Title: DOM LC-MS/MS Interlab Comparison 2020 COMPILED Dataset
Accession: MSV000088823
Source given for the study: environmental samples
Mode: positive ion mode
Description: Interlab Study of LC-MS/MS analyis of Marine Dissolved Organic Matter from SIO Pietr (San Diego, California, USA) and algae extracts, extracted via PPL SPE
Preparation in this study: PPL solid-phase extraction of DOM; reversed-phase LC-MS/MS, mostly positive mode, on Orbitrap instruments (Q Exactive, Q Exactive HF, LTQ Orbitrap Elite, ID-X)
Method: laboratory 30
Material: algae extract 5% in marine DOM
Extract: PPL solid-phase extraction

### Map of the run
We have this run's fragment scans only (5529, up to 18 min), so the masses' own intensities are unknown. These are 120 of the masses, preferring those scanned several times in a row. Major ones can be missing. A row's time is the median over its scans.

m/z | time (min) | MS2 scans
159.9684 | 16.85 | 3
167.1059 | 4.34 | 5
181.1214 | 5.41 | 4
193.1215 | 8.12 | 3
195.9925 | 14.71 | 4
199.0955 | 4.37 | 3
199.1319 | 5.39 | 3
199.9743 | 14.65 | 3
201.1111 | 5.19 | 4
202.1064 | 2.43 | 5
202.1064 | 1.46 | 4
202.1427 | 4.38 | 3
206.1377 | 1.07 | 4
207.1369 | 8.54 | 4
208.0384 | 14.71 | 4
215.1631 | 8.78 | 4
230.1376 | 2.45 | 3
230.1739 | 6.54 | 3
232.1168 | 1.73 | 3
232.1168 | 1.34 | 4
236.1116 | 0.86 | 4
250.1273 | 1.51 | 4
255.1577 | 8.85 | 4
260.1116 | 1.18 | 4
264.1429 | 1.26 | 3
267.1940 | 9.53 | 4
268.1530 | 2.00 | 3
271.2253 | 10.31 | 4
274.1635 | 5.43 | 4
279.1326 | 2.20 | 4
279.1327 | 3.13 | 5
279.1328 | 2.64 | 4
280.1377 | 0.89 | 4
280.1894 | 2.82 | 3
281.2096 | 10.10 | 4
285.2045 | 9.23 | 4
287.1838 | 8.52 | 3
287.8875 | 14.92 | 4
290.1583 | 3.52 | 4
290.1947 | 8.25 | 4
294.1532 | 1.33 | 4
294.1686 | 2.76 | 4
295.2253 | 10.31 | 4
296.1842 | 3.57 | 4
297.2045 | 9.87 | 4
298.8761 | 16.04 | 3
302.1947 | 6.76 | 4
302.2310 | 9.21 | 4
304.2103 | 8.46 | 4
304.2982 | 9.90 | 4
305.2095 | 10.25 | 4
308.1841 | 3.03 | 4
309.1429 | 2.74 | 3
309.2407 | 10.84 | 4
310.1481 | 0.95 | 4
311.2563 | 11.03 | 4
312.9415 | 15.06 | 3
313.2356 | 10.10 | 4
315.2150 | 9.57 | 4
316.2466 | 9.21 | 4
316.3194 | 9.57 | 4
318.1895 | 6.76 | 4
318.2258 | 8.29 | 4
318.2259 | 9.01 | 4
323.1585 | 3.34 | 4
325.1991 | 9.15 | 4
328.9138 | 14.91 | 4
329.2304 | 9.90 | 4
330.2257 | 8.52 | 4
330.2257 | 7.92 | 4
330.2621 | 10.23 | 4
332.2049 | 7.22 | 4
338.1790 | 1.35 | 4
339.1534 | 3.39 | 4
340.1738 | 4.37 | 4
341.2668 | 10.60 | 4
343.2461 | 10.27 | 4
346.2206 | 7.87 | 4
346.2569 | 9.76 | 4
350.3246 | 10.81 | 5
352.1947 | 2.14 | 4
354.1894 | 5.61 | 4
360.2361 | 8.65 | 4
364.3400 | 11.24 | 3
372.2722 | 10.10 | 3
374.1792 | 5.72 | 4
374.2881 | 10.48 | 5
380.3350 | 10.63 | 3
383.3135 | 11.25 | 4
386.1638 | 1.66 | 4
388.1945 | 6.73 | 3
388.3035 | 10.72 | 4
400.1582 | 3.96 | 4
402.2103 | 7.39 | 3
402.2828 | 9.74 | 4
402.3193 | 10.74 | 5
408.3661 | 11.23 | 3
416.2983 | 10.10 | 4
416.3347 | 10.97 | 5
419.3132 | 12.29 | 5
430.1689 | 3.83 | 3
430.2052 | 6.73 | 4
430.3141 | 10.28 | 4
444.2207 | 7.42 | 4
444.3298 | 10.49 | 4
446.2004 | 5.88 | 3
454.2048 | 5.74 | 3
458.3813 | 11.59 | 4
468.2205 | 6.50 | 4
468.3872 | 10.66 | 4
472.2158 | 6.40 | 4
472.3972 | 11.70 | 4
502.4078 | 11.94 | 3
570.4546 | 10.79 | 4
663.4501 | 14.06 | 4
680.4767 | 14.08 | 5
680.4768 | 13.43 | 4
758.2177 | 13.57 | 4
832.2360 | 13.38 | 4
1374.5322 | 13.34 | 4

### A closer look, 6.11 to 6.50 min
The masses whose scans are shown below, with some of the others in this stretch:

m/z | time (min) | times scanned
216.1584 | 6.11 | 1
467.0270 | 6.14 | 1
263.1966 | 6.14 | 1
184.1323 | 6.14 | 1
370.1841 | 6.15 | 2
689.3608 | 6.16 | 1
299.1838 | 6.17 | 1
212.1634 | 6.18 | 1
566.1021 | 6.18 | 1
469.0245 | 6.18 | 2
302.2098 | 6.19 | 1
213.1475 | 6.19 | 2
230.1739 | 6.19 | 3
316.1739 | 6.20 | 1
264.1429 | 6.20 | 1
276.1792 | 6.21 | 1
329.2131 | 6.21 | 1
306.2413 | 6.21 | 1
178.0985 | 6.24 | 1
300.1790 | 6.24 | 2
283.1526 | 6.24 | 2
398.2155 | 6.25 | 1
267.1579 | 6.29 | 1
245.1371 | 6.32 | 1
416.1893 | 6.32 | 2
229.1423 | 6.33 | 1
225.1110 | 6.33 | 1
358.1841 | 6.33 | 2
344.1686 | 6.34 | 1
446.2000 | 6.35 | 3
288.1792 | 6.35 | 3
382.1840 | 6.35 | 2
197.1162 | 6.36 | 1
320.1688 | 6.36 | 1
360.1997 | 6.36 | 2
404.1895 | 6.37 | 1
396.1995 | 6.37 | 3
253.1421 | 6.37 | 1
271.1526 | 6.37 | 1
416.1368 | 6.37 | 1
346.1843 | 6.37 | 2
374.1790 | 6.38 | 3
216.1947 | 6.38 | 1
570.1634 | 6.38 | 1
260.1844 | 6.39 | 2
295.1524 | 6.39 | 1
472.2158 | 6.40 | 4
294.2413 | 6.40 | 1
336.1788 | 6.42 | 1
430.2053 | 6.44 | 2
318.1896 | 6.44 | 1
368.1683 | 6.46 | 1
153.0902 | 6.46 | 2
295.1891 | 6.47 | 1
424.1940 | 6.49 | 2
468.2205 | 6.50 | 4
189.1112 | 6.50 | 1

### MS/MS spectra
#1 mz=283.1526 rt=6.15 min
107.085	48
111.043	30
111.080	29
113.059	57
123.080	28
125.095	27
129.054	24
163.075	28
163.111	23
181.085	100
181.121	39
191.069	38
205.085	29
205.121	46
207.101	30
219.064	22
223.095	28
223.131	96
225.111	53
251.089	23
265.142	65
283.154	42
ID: Composition C15H23O5+; not identified further.
Peak assignments: 283.154 C15H23O5+ (precursor); 265.142 C15H21O4+ (loss of H2O); 225.111 C12H17O4+ (loss of C3H6O); 223.131 C13H19O3+ (loss of C2H4O2); 223.095 C12H15O4+ (loss of C3H8O); 207.101 C12H15O3+ (loss of C3H8O2); 205.121 C13H17O2+ (loss of C2H6O3); 205.085 C12H13O3+; 181.121 C11H17O2+; 181.085 C10H13O3+; 163.111 C11H15O+; 163.075 C10H11O2+; 129.054 C6H9O3+; 125.095 C8H13O+; 123.080 C8H11O+; 113.059 C6H9O2+; 111.080 C7H11O+; 111.043 C6H7O2+; 107.085 C8H11+

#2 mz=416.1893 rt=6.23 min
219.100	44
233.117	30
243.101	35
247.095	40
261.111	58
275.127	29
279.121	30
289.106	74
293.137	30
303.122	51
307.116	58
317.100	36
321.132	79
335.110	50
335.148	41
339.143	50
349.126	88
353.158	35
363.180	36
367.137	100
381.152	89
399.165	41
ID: C19H30NO9+; most likely C19H26O9 as [M+NH4]+. No structure assigned.
Peak assignments: 381.152 C19H25O8+ (loss of H2O + NH3); 367.137 C18H23O8+; 353.158 C18H25O7+ (loss of CH5NO2); 349.126 C18H21O7+; 339.143 C17H23O7+ (loss of C2H7NO2); 335.110 C17H19O7+; 321.132 C17H21O6+; 317.100 C17H17O6+; 307.116 C16H19O6+; 303.122 C17H19O5+; 293.137 C16H21O5+; 289.106 C16H17O5+; 279.121 C15H19O5+; 275.127 C16H19O4+; 233.117 C14H17O3+; 219.100 C13H15O3+

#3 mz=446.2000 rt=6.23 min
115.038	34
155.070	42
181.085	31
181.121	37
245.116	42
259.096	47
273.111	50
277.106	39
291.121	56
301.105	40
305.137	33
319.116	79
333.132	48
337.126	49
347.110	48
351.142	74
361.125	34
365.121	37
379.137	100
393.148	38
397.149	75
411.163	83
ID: C20H32NO10+; most likely C20H28O10 as [M+NH4]+. No structure assigned.
Peak assignments: 411.163 C20H27O9+ (loss of H2O + NH3); 379.137 C19H23O8+; 365.121 C18H21O8+; 351.142 C18H23O7+; 347.110 C18H19O7+; 337.126 C17H21O7+; 333.132 C18H21O6+; 319.116 C17H19O6+; 305.137 C17H21O5+; 301.105 C17H17O5+; 245.116 C15H17O3+; 181.121 C11H17O2+; 181.085 C10H13O3+; 155.070 C8H11O3+; 115.038 C5H7O3+

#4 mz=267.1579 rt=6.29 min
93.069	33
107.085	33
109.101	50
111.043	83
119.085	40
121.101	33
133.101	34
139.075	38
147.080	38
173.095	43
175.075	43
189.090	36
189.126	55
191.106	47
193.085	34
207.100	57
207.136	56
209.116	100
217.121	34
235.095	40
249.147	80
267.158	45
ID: Composition C15H23O4+; not identified further.
Peak assignments: 267.158 C15H23O4+ (precursor); 249.147 C15H21O3+ (loss of H2O); 217.121 C14H17O2+; 209.116 C12H17O3+ (loss of C3H6O); 207.136 C13H19O2+ (loss of C2H4O2); 207.100 C12H15O3+ (loss of C3H8O); 193.085 C11H13O3+ (loss of C4H10O); 191.106 C12H15O2+ (loss of C3H8O2); 189.126 C13H17O+ (loss of C2H6O3); 189.090 C12H13O2+; 173.095 C12H13O+; 147.080 C10H11O+; 139.075 C8H11O2+; 133.101 C10H13+; 121.101 C9H13+; 119.085 C9H11+; 111.043 C6H7O2+; 109.101 C8H13+; 107.085 C8H11+; 93.069 C7H9+

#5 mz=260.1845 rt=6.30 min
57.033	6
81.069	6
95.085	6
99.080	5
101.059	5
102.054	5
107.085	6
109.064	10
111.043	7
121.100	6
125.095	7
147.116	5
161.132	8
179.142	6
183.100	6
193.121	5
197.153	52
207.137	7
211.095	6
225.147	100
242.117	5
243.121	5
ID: C13H26NO4+; most likely C13H22O4 as [M+NH4]+. No structure assigned.
Peak assignments: 225.147 C13H21O3+ (loss of H2O + NH3); 207.137 C13H19O2+ (loss of 2 H2O + NH3); 197.153 C12H21O2+ (loss of CH5NO2); 193.121 C12H17O2+; 183.100 C10H15O3+; 179.142 C12H19O+; 161.132 C12H17+; 147.116 C11H15+; 125.095 C8H13O+; 121.100 C9H13+; 111.043 C6H7O2+; 109.064 C7H9O+; 107.085 C8H11+; 101.059 C5H9O2+; 99.080 C6H11O+; 95.085 C7H11+; 81.069 C6H9+; 57.033 C3H5O+

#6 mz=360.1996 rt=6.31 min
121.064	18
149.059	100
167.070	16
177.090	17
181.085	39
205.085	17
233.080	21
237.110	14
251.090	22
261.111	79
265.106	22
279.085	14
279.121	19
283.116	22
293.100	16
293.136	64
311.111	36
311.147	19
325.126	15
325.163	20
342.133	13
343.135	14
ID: C17H30NO7+; most likely C17H26O7 as [M+NH4]+. No structure assigned.
Peak assignments: 325.163 C17H25O6+ (loss of H2O + NH3); 311.147 C16H23O6+; 293.136 C16H21O5+; 283.116 C14H19O6+; 279.121 C15H19O5+; 265.106 C14H17O5+; 261.111 C15H17O4+; 181.085 C10H13O3+; 177.090 C11H13O2+; 167.070 C9H11O3+; 149.059 C9H9O2+; 121.064 C8H9O+

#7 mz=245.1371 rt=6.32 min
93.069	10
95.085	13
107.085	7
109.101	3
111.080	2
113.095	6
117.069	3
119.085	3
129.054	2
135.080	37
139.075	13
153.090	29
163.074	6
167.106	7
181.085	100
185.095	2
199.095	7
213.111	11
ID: C12H21O5+; most likely C12H20O5 as [M+H]+. No structure assigned.
Peak assignments: 213.111 C11H17O4+ (loss of CH4O); 199.095 C10H15O4+ (loss of C2H6O); 181.085 C10H13O3+; 167.106 C10H15O2+ (loss of C2H6O3); 163.074 C10H11O2+; 153.090 C9H13O2+ (loss of C3H8O3); 139.075 C8H11O2+; 135.080 C9H11O+; 113.095 C7H13O+; 107.085 C8H11+; 95.085 C7H11+; 93.069 C7H9+

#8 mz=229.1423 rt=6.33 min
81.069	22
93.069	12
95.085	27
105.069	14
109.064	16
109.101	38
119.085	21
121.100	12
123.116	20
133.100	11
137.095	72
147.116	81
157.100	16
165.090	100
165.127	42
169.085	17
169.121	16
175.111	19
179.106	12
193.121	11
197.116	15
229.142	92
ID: C12H21O4+; most likely C12H20O4 as [M+H]+. No structure assigned.
Peak assignments: 229.142 C12H21O4+ (precursor); 197.116 C11H17O3+ (loss of CH4O); 193.121 C12H17O2+ (loss of 2 H2O); 179.106 C11H15O2+; 175.111 C12H15O+ (loss of 3 H2O); 169.121 C10H17O2+ (loss of C2H4O2); 169.085 C9H13O3+ (loss of C3H8O); 165.127 C11H17O+ (loss of CH2O2 + H2O); 165.090 C10H13O2+; 157.100 C12H13+; 147.116 C11H15+; 137.095 C9H13O+ (loss of C3H8O3); 133.100 C10H13+; 123.116 C9H15+; 121.100 C9H13+; 119.085 C9H11+; 109.101 C8H13+; 109.064 C7H9O+; 105.069 C8H9+; 95.085 C7H11+; 93.069 C7H9+; 81.069 C6H9+

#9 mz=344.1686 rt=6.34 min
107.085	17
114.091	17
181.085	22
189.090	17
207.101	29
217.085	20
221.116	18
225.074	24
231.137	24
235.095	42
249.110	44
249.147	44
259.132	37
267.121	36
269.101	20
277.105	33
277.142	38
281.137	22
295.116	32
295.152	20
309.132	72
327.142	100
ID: Composition C16H26NO7+; not identified further.
Peak assignments: 327.142 C16H23O7+ (loss of NH3); 309.132 C16H21O6+ (loss of H2O + NH3); 295.116 C15H19O6+; 281.137 C15H21O5+ (loss of CH5NO2); 277.105 C15H17O5+; 269.101 C13H17O6+ (loss of C3H9NO); 267.121 C14H19O5+ (loss of C2H7NO2); 249.147 C15H21O3+ (loss of CH5NO4); 249.110 C14H17O4+; 235.095 C13H15O4+; 231.137 C15H19O2+; 225.074 C11H13O5+; 221.116 C13H17O3+; 217.085 C13H13O3+; 207.101 C12H15O3+; 189.090 C12H13O2+; 181.085 C10H13O3+; 107.085 C8H11+

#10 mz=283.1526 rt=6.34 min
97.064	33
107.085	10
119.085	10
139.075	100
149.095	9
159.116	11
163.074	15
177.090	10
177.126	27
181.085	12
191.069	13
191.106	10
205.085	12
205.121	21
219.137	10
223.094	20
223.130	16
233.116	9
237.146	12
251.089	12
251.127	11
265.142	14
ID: Composition C15H23O5+; not identified further.
Peak assignments: 265.142 C15H21O4+ (loss of H2O); 251.127 C14H19O4+ (loss of CH4O); 233.116 C14H17O3+; 219.137 C14H19O2+ (loss of CH2O2 + H2O); 205.121 C13H17O2+ (loss of C2H6O3); 205.085 C12H13O3+; 191.106 C12H15O2+ (loss of C3H8O3); 181.085 C10H13O3+; 177.126 C12H17O+; 177.090 C11H13O2+; 163.074 C10H11O2+; 159.116 C12H15+; 149.095 C10H13O+; 139.075 C8H11O2+; 119.085 C9H11+; 107.085 C8H11+; 97.064 C6H9O+

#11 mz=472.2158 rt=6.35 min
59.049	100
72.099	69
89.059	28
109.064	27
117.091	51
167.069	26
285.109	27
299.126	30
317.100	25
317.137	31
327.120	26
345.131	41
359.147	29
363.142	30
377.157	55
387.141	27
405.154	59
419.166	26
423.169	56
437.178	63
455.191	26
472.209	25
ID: C22H34NO10+; most likely C22H30O10 as [M+NH4]+. No structure assigned.
Peak assignments: 437.178 C22H29O9+ (loss of H2O + NH3); 387.141 C21H23O7+; 377.157 C20H25O7+; 363.142 C19H23O7+; 359.147 C20H23O6+; 345.131 C19H21O6+; 327.120 C19H19O5+; 167.069 C9H11O3+; 117.091 C6H13O2+; 109.064 C7H9O+; 89.059 C4H9O2+; 59.049 C3H7O+

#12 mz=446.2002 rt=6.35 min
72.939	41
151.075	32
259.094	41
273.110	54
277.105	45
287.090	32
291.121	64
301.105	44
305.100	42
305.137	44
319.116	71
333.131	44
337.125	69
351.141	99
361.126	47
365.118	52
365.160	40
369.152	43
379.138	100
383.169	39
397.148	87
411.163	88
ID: C20H32NO10+; most likely C20H28O10 as [M+NH4]+. No structure assigned.
Peak assignments: 411.163 C20H27O9+ (loss of H2O + NH3); 397.148 C19H25O9+; 383.169 C19H27O8+ (loss of CH5NO2); 379.138 C19H23O8+; 369.152 C18H25O8+ (loss of C2H7NO2); 361.126 C19H21O7+; 351.141 C18H23O7+; 333.131 C18H21O6+; 319.116 C17H19O6+; 305.137 C17H21O5+; 301.105 C17H17O5+; 151.075 C9H11O2+

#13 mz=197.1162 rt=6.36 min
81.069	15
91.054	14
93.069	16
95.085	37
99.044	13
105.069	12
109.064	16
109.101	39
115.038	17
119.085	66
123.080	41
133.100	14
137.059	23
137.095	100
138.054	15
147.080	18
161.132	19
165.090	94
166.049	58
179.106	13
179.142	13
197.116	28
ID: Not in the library, but it fragments like Methyl jasmonate (CCC=CCC1C(=O)CCC1CC(=O)OC) offset by -28.0313 = -C2H4. Likely C11H16O3, observed as [M+H]+. Treat the relationship as a lead only.
Peak assignments: 197.116 C11H17O3+ (precursor); 179.106 C11H15O2+ (loss of H2O); 165.090 C10H13O2+ (loss of CH4O); 147.080 C10H11O+; 137.095 C9H13O+ (loss of C2H4O2); 137.059 C8H9O2+ (loss of C3H8O); 133.100 C10H13+ (loss of CH2O2 + H2O); 123.080 C8H11O+ (loss of C3H6O2); 119.085 C9H11+ (loss of C2H6O3); 109.101 C8H13+ (loss of C3H4O3); 109.064 C7H9O+ (loss of C4H8O2); 105.069 C8H9+ (loss of C3H8O3); 95.085 C7H11+; 93.069 C7H9+; 91.054 C7H7+; 81.069 C6H9+

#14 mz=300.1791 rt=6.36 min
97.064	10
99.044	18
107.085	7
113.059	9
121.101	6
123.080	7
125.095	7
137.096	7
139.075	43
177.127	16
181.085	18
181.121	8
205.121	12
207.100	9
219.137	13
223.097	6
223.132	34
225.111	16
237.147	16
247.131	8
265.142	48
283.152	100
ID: C15H26NO5+; most likely C15H22O5 as [M+NH4]+. No structure assigned.
Peak assignments: 283.152 C15H23O5+ (loss of NH3); 265.142 C15H21O4+ (loss of H2O + NH3); 247.131 C15H19O3+ (loss of 2 H2O + NH3); 237.147 C14H21O3+ (loss of CH5NO2); 225.111 C12H17O4+ (loss of C3H9NO); 223.132 C13H19O3+ (loss of C2H7NO2); 219.137 C14H19O2+; 207.100 C12H15O3+; 205.121 C13H17O2+; 181.121 C11H17O2+; 181.085 C10H13O3+; 177.127 C12H17O+; 139.075 C8H11O2+; 137.096 C9H13O+; 125.095 C8H13O+; 123.080 C8H11O+; 121.101 C9H13+; 113.059 C6H9O2+; 107.085 C8H11+; 99.044 C5H7O2+; 97.064 C6H9O+

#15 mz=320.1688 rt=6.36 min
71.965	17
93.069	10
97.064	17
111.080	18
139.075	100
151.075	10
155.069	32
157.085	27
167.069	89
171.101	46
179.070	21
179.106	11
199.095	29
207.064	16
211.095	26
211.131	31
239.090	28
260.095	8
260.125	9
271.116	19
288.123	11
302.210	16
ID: C14H26NO7+; most likely C14H22O7 as [M+NH4]+. No structure assigned.
Peak assignments: 271.116 C13H19O6+; 239.090 C12H15O5+; 211.131 C12H19O3+; 211.095 C11H15O4+; 207.064 C11H11O4+; 199.095 C10H15O4+; 179.106 C11H15O2+; 171.101 C9H15O3+; 167.069 C9H11O3+; 157.085 C8H13O3+; 155.069 C8H11O3+; 151.075 C9H11O2+; 139.075 C8H11O2+; 111.080 C7H11O+; 97.064 C6H9O+; 93.069 C7H9+

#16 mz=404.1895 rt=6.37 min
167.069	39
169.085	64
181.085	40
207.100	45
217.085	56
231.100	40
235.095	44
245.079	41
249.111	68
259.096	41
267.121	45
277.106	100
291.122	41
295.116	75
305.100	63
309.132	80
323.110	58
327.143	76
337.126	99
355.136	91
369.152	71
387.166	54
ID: C18H30NO9+; most likely C18H26O9 as [M+NH4]+. No structure assigned.
Peak assignments: 369.152 C18H25O8+ (loss of H2O + NH3); 355.136 C17H23O8+; 337.126 C17H21O7+; 327.143 C16H23O7+ (loss of C2H7NO2); 323.110 C16H19O7+; 309.132 C16H21O6+; 305.100 C16H17O6+; 295.116 C15H19O6+; 291.122 C16H19O5+; 277.106 C15H17O5+; 267.121 C14H19O5+; 217.085 C13H13O3+; 207.100 C12H15O3+; 181.085 C10H13O3+; 169.085 C9H13O3+; 167.069 C9H11O3+

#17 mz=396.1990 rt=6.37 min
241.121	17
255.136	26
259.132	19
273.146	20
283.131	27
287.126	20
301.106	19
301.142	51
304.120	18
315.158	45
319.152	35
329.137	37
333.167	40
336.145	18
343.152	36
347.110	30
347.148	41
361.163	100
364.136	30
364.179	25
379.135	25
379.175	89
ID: C20H30NO7+; most likely C20H26O7 as [M+NH4]+. No structure assigned.
Peak assignments: 361.163 C20H25O6+ (loss of H2O + NH3); 347.148 C19H23O6+; 343.152 C20H23O5+ (loss of 2 H2O + NH3); 333.167 C19H25O5+ (loss of CH5NO2); 329.137 C19H21O5+; 319.152 C18H23O5+ (loss of C2H7NO2); 315.158 C19H23O4+; 301.142 C18H21O4+; 301.106 C17H17O5+; 287.126 C17H19O4+; 283.131 C18H19O3+; 273.146 C17H21O3+; 259.132 C16H19O3+; 255.136 C17H19O2+

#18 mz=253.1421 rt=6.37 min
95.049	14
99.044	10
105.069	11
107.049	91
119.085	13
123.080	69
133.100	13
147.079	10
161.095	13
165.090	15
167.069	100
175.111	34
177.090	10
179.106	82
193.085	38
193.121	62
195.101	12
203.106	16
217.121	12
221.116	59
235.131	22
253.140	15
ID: Composition C14H21O4+; not identified further.
Peak assignments: 253.140 C14H21O4+ (precursor); 235.131 C14H19O3+ (loss of H2O); 221.116 C13H17O3+ (loss of CH4O); 217.121 C14H17O2+ (loss of 2 H2O); 203.106 C13H15O2+; 195.101 C11H15O3+ (loss of C3H6O); 193.121 C12H17O2+ (loss of C2H4O2); 193.085 C11H13O3+ (loss of C3H8O); 179.106 C11H15O2+ (loss of C3H6O2); 177.090 C11H13O2+ (loss of C3H8O2); 175.111 C12H15O+ (loss of C2H6O3); 167.069 C9H11O3+ (loss of C5H10O); 165.090 C10H13O2+ (loss of C4H8O2); 161.095 C11H13O+ (loss of C3H8O3); 147.079 C10H11O+; 133.100 C10H13+; 123.080 C8H11O+; 119.085 C9H11+; 107.049 C7H7O+; 105.069 C8H9+; 99.044 C5H7O2+; 95.049 C6H7O+

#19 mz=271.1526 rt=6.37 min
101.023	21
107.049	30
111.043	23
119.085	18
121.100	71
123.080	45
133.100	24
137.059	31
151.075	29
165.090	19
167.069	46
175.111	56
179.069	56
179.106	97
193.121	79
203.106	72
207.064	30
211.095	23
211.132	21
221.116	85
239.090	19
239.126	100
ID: Composition C14H23O5+; not identified further.
Peak assignments: 239.126 C13H19O4+ (loss of CH4O); 221.116 C13H17O3+; 211.132 C12H19O3+ (loss of C2H4O2); 211.095 C11H15O4+ (loss of C3H8O); 203.106 C13H15O2+; 193.121 C12H17O2+ (loss of C2H6O3); 179.106 C11H15O2+ (loss of C3H8O3); 175.111 C12H15O+; 167.069 C9H11O3+; 165.090 C10H13O2+; 151.075 C9H11O2+; 137.059 C8H9O2+; 133.100 C10H13+; 123.080 C8H11O+; 121.100 C9H13+; 119.085 C9H11+; 111.043 C6H7O2+; 107.049 C7H7O+; 101.023 C4H5O3+

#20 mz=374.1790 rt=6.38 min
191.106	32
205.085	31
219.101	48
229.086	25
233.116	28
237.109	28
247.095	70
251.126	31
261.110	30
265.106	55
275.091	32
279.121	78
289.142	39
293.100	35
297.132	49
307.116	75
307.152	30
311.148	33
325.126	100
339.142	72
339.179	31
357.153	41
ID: C17H28NO8+; most likely C17H24O8 as [M+NH4]+. No structure assigned.
Peak assignments: 357.153 C17H25O8+ (loss of NH3); 339.142 C17H23O7+ (loss of H2O + NH3); 325.126 C16H21O7+; 311.148 C16H23O6+ (loss of CH5NO2); 307.116 C16H19O6+; 297.132 C15H21O6+ (loss of C2H7NO2); 293.100 C15H17O6+; 279.121 C15H19O5+; 275.091 C15H15O5+; 265.106 C14H17O5+; 261.110 C15H17O4+; 251.126 C14H19O4+; 247.095 C14H15O4+; 233.116 C14H17O3+; 229.086 C14H13O3+; 205.085 C12H13O3+; 191.106 C12H15O2+

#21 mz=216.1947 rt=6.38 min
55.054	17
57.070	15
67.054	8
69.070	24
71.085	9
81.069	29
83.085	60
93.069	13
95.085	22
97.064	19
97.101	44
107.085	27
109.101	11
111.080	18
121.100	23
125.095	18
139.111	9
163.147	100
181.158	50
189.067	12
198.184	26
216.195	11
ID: Composition C12H26NO2+; not identified further. Likely class: Fatty Acyls.
Peak assignments: 216.195 C12H26NO2+ (precursor); 198.184 C12H24NO+ (loss of H2O); 181.158 C12H21O+ (loss of H2O + NH3); 163.147 C12H19+ (loss of 2 H2O + NH3); 139.111 C9H15O+; 121.100 C9H13+; 111.080 C7H11O+; 109.101 C8H13+; 107.085 C8H11+; 97.101 C7H13+; 97.064 C6H9O+; 95.085 C7H11+; 93.069 C7H9+; 83.085 C6H11+; 81.069 C6H9+; 71.085 C5H11+; 69.070 C5H9+; 67.054 C5H7+; 57.070 C4H9+; 55.054 C4H7+

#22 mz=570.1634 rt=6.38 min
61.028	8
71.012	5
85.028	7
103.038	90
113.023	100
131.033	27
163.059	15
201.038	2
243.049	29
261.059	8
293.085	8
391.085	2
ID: Composition C21H32NO17+; not identified further. Likely class: Carboxylic acids and derivatives.
Peak assignments: 293.085 C11H17O9+; 261.059 C10H13O8+; 243.049 C10H11O7+; 163.059 C6H11O5+; 131.033 C5H7O4+; 113.023 C5H5O3+; 103.038 C4H7O3+; 85.028 C4H5O2+; 71.012 C3H3O2+; 61.028 C2H5O2+

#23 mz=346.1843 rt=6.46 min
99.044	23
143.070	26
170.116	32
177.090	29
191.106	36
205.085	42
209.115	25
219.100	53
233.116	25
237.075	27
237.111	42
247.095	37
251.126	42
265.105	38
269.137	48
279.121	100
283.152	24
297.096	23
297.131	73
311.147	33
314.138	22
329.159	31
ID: Composition C16H28NO7+; not identified further.
Peak assignments: 329.159 C16H25O7+ (loss of NH3); 311.147 C16H23O6+ (loss of H2O + NH3); 297.131 C15H21O6+; 283.152 C15H23O5+ (loss of CH5NO2); 279.121 C15H19O5+; 269.137 C14H21O5+ (loss of C2H7NO2); 265.105 C14H17O5+; 251.126 C14H19O4+; 247.095 C14H15O4+; 237.111 C13H17O4+; 233.116 C14H17O3+; 219.100 C13H15O3+; 177.090 C11H13O2+; 170.116 C9H16NO2+; 143.070 C7H11O3+; 99.044 C5H7O2+

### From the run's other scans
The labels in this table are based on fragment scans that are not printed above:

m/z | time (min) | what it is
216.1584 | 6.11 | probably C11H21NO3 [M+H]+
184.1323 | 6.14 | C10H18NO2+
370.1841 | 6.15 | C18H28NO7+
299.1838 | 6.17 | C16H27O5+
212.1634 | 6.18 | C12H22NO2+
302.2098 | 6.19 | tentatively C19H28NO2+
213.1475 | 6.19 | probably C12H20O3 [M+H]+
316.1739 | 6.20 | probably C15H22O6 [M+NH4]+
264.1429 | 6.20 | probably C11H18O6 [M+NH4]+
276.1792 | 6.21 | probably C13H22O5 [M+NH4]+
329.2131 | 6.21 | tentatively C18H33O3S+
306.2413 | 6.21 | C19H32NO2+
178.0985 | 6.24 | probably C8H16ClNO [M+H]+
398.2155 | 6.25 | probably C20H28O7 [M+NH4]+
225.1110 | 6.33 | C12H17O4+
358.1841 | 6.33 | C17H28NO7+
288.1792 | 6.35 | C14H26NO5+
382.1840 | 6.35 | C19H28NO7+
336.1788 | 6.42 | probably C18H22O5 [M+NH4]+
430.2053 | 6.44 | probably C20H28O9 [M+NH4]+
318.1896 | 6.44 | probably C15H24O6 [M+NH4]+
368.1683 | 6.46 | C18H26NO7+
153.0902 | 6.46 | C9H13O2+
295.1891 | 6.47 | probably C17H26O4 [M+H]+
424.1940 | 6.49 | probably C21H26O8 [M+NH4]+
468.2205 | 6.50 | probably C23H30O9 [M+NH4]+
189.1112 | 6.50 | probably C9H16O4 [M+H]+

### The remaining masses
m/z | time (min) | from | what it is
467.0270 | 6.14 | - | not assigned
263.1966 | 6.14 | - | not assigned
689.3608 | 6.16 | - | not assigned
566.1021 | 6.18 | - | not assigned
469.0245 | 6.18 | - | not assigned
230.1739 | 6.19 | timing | probably [M+NH4]+ of the molecule that gives 213.1475 (C12H20O3)
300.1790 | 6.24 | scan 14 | probably C15H22O5 [M+NH4]+
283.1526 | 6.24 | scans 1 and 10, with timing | probably [M+H]+ of the molecule that gives 300.1790 (C15H22O5)
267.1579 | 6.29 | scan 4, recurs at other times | C15H23O4+ (perhaps background, or a peak's tail)
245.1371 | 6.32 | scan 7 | probably C12H20O5 [M+H]+
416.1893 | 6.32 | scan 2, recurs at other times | probably C19H26O9 [M+NH4]+ (perhaps background, or a peak's tail)
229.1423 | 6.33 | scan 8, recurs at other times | probably C12H20O4 [M+H]+ (perhaps background, or a peak's tail)
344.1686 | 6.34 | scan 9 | C16H26NO7+
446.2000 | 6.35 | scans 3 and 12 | probably C20H28O10 [M+NH4]+
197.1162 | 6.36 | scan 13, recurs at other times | probably C11H16O3 [M+H]+ (perhaps background, or a peak's tail)
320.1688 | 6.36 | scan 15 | probably C14H22O7 [M+NH4]+
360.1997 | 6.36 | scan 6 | probably C17H26O7 [M+NH4]+
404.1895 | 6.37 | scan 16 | probably C18H26O9 [M+NH4]+
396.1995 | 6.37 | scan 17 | probably C20H26O7 [M+NH4]+
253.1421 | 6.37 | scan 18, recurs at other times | C14H21O4+ (perhaps background, or a peak's tail)
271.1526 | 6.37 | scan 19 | C14H23O5+
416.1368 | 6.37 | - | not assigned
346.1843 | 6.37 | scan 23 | C16H28NO7+
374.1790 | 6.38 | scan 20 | probably C17H24O8 [M+NH4]+
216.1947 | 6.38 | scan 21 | C12H26NO2+
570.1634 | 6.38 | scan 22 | C21H32NO17+
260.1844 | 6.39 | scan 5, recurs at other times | probably C13H22O4 [M+NH4]+ (perhaps background, or a peak's tail)
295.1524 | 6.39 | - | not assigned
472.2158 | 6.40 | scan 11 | probably C22H30O10 [M+NH4]+
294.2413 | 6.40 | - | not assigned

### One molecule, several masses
- At 6.19 min, 2 masses probably come from one molecule, C12H20O3: 213.1475 [M+H]+ and 230.1739 [M+NH4]+.
- At 6.24 min, 2 masses probably come from one molecule, C15H22O5: 300.1790 [M+NH4]+ and 283.1526 [M+H]+.